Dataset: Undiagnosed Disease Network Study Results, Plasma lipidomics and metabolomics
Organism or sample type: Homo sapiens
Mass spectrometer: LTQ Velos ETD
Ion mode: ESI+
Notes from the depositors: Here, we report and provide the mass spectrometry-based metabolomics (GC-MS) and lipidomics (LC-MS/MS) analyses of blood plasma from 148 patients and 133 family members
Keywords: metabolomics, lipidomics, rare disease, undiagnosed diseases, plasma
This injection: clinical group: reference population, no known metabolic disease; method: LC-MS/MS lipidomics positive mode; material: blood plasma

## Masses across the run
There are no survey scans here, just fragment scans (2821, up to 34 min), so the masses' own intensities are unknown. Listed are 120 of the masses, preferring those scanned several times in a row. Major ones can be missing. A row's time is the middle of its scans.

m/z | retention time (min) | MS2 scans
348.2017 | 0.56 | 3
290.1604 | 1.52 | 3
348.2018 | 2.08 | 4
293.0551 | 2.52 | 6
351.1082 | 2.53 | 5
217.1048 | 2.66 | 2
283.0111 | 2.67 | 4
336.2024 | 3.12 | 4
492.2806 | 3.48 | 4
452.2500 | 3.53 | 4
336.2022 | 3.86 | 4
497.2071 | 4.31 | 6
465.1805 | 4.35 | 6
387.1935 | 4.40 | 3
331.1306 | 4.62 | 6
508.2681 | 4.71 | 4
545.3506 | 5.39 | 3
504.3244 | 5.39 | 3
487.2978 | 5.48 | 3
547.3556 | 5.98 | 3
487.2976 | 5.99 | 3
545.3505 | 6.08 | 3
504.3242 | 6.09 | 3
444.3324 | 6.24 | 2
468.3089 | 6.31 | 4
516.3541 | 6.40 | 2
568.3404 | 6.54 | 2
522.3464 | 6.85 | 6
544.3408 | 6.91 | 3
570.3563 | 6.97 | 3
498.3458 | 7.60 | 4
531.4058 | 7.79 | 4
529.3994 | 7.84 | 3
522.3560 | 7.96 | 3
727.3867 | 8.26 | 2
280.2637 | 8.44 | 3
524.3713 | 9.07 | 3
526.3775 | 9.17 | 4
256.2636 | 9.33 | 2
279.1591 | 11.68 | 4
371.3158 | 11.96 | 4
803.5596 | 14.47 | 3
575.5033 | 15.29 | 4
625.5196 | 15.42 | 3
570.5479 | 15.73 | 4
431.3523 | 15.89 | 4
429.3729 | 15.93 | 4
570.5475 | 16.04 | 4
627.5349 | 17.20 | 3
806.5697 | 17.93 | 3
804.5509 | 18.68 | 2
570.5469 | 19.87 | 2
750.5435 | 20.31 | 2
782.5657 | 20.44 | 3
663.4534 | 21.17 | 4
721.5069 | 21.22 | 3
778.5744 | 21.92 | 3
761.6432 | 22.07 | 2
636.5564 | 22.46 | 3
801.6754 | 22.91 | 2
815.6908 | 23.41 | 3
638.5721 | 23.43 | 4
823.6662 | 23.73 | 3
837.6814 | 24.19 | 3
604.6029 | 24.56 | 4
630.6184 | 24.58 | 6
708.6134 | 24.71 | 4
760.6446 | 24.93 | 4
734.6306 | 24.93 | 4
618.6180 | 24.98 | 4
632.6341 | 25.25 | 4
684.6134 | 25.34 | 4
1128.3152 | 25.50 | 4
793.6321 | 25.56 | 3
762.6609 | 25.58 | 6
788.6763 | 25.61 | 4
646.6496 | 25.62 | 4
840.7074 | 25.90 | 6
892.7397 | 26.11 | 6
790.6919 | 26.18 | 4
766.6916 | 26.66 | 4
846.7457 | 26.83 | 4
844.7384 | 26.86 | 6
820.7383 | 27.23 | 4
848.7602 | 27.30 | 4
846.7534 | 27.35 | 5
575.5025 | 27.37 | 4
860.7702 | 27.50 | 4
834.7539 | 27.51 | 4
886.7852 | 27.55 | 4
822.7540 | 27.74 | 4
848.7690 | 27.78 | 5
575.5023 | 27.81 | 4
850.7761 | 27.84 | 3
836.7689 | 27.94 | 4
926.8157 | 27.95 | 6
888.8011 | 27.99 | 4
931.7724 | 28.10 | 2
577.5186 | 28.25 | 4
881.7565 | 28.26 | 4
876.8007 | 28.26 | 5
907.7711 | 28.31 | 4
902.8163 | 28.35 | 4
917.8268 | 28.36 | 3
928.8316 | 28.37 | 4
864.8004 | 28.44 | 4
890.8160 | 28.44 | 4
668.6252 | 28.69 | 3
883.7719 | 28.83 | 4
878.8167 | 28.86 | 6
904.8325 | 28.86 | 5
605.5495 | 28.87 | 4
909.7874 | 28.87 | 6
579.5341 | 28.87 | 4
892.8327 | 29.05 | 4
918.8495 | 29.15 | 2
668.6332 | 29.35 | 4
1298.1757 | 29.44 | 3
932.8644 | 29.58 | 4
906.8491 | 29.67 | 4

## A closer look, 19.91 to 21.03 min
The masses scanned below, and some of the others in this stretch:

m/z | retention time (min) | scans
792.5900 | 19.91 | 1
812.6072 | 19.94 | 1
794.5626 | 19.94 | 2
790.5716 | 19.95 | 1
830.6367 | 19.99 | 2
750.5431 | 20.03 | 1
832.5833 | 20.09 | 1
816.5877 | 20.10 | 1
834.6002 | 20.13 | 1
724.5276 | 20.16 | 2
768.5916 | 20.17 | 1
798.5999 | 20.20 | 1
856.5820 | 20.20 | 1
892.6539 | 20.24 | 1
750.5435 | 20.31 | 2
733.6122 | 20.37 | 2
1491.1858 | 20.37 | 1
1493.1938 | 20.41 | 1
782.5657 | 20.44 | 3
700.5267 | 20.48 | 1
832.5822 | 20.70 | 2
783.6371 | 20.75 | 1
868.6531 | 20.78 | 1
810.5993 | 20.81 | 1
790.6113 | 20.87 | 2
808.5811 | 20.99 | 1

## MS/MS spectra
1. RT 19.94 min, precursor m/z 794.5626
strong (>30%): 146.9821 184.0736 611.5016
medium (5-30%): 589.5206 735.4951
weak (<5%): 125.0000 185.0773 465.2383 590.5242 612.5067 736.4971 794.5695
Ion formula probably C43H82NNaO8P+. Class: Glycerophospholipids.
Fragment ions:
146.9821: C2H5NaO4P+
589.5206: C38H69O4+
735.4951: C40H73NaO8P+ (loss of C3H9N)
794.5695: C43H82NNaO8P+ (precursor)

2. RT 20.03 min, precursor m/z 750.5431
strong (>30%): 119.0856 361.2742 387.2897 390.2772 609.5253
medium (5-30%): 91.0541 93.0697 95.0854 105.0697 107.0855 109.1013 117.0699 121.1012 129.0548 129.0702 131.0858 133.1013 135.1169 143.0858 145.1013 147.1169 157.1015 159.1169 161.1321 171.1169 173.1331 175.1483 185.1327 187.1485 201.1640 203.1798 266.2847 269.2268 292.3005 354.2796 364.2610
Lipid PE O-38:6 (C43H76NO7P, [M+H]+); chains and positions are not fixed.
Fragment ions:
91.0541: C7H7+
93.0697: C7H9+
95.0854: C7H11+
105.0697: C8H9+
107.0855: C8H11+
109.1013: C8H13+
117.0699: C9H9+
119.0856: C9H11+
121.1012: C9H13+
129.0548: C6H9O3+
129.0702: C10H9+
131.0858: C10H11+
133.1013: C10H13+
135.1169: C10H15+
143.0858: C11H11+
145.1013: C11H13+
147.1169: C11H15+
157.1015: C12H13+
159.1169: C12H15+
161.1321: C12H17+
171.1169: C13H15+
173.1331: C13H17+
175.1483: C13H19+
185.1327: C14H17+
187.1485: C14H19+
201.1640: C15H21+
203.1798: C15H23+
266.2847: C18H36N+
269.2268: C20H29+
292.3005: C20H38N+
354.2796: C24H36NO+
361.2742: C23H37O3+
364.2610: C18H39NO4P+
387.2897: C25H39O3+
390.2772: C20H41NO4P+
609.5253: C41H69O3+

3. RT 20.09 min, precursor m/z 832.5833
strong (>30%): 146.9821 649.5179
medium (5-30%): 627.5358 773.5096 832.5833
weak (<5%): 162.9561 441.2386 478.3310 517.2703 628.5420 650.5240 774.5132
The ion is C46H84NNaO8P+. Class: Glycerophospholipids.
Fragment ions:
146.9821: C2H5NaO4P+
517.2703: C27H43NaO6P+
773.5096: C43H75NaO8P+ (loss of C3H9N)
832.5833: C46H84NNaO8P+ (precursor)

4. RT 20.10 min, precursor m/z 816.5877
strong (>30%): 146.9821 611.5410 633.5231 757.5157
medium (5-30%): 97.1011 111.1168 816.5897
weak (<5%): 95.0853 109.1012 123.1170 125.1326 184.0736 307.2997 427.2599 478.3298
Likely formula C46H84NO7P ([M+Na]+, ion C46H84NNaO7P+). Class: Glycerophospholipids.
Fragment ions:
97.1011: C7H13+
111.1168: C8H15+
146.9821: C2H5NaO4P+
611.5410: C41H71O3+
757.5157: C43H75NaO7P+ (loss of C3H9N)
816.5897: C46H84NNaO7P+ (precursor)

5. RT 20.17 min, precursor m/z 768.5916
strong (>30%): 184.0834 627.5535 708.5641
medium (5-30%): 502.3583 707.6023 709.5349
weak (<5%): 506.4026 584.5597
Ion formula probably C44H83NO7P+. A better scan would help confirm this.

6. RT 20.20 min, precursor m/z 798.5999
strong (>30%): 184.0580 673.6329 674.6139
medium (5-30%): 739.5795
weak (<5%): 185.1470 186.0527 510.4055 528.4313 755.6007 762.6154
Ion formula probably C45H85NO8P+. A better scan would help confirm this.

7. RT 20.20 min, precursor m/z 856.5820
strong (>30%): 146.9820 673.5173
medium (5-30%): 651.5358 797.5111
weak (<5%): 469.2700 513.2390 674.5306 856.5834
A weak lead: PC 40:6, C48H84NO8P, [M+Na]+.
Fragment ions:
146.9820: C2H5NaO4P+
797.5111: C45H75NaO8P+ (loss of C3H9N)
856.5834: C48H84NNaO8P+ (precursor)

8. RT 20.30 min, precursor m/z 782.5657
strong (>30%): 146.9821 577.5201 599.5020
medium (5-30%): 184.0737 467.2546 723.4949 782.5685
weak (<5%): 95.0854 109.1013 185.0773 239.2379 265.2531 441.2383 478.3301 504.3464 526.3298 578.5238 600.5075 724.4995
Lipid PC 34:1 (C42H82NO8P, [M+Na]+); chains and positions are not fixed.
Fragment ions:
146.9821: C2H5NaO4P+
467.2546: C23H41NaO6P+
577.5201: C37H69O4+
723.4949: C39H73NaO8P+ (loss of C3H9N)
782.5685: C42H82NNaO8P+ (precursor)

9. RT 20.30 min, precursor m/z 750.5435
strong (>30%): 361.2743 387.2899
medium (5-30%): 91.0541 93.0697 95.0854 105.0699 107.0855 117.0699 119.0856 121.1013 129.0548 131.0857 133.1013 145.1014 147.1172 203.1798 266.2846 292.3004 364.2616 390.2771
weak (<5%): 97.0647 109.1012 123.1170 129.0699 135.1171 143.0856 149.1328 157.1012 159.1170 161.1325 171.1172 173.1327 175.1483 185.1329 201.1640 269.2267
The ion is C43H77NO7P+. Class: Glycerophospholipids.
Fragment ions:
91.0541: C7H7+
93.0697: C7H9+
95.0854: C7H11+
105.0699: C8H9+
107.0855: C8H11+
109.1012: C8H13+
117.0699: C9H9+
119.0856: C9H11+
121.1013: C9H13+
129.0548: C6H9O3+
131.0857: C10H11+
133.1013: C10H13+
135.1171: C10H15+
145.1014: C11H13+
147.1172: C11H15+
203.1798: C15H23+
266.2846: C18H36N+
269.2267: C20H29+
292.3004: C20H38N+
361.2743: C23H37O3+
364.2616: C18H39NO4P+
387.2899: C25H39O3+
390.2771: C20H41NO4P+

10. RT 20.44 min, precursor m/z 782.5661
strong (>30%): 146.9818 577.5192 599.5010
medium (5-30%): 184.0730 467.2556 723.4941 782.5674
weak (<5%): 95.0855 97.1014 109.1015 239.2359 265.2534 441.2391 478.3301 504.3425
Lipid PC 34:1 (C42H82NO8P, [M+Na]+); chains and positions are not fixed.
Fragment ions:
146.9818: C2H5NaO4P+
467.2556: C23H41NaO6P+
599.5010: C37H68NaO4+
723.4941: C39H73NaO8P+ (loss of C3H9N)
782.5674: C42H82NNaO8P+ (precursor)

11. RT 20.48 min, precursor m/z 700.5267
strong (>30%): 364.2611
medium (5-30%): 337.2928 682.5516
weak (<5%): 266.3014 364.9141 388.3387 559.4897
Likely formula C39H74NO7P ([M+H]+, ion C39H75NO7P+). Class: Glycerophospholipids. A better scan would help confirm this.
Fragment ions:
364.2611: C18H39NO4P+

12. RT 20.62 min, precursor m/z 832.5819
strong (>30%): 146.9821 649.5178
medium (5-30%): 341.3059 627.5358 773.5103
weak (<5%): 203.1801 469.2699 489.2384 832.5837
A weak lead: PC 38:4, C46H84NO8P, [M+Na]+.
Fragment ions:
146.9821: C2H5NaO4P+
341.3059: C21H41O3+
489.2384: C25H39NaO6P+
627.5358: C41H71O4+
773.5103: C43H75NaO8P+ (loss of C3H9N)
832.5837: C46H84NNaO8P+ (precursor)

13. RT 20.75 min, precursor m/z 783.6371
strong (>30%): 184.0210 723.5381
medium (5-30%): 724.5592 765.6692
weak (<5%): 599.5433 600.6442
Ion formula probably C45H88N2O6P+. A better scan would help confirm this. Much of the strong signal is not assigned to this ion.

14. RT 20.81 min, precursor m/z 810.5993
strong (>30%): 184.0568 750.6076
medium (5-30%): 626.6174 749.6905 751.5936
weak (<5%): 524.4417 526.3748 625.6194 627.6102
Ion formula probably C46H85NO8P+.

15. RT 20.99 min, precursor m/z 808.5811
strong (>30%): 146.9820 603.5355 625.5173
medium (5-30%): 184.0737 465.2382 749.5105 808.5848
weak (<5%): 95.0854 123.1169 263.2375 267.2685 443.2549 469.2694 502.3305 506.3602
Ion formula probably C44H84NNaO8P+. Class: Glycerophospholipids.
Fragment ions:
146.9820: C2H5NaO4P+
465.2382: C23H39NaO6P+
749.5105: C41H75NaO8P+ (loss of C3H9N)
808.5848: C44H84NNaO8P+ (precursor)

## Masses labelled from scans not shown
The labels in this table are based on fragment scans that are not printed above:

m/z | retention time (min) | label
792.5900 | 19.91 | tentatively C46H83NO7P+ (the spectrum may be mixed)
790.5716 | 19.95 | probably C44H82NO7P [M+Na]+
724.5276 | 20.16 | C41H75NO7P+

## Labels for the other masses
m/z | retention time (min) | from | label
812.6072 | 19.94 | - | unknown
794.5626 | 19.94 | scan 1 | tentatively C43H82NNaO8P+
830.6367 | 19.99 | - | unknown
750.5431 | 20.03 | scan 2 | PE O-38:6, C43H76NO7P [M+H]+
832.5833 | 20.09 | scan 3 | C46H84NNaO8P+
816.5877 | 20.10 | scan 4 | probably C46H84NO7P [M+Na]+
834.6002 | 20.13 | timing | probably [M+H]+ of the molecule that gives 856.5820 (tentatively PC 40:6)
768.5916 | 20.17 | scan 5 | tentatively C44H83NO7P+
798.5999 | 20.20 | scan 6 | tentatively C45H85NO8P+
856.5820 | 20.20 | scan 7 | tentatively PC 40:6, C48H84NO8P [M+Na]+
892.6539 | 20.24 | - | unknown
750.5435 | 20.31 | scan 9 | C43H77NO7P+
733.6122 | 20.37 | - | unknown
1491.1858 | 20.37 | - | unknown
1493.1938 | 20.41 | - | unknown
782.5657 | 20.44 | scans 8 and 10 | PC 34:1, C42H82NO8P [M+Na]+
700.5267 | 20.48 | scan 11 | probably C39H74NO7P [M+H]+
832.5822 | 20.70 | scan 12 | tentatively PC 38:4, C46H84NO8P [M+Na]+
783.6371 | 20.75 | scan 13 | tentatively C45H88N2O6P+ (the spectrum may be mixed)
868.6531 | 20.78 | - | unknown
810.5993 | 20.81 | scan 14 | tentatively C46H85NO8P+
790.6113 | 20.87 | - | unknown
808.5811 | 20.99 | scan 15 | tentatively C44H84NNaO8P+

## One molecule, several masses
- At 20.20 min, 2 masses probably come from one molecule, tentatively PC 40:6 (C48H84NO8P): 856.5820 [M+Na]+ and 834.6002 [M+H]+.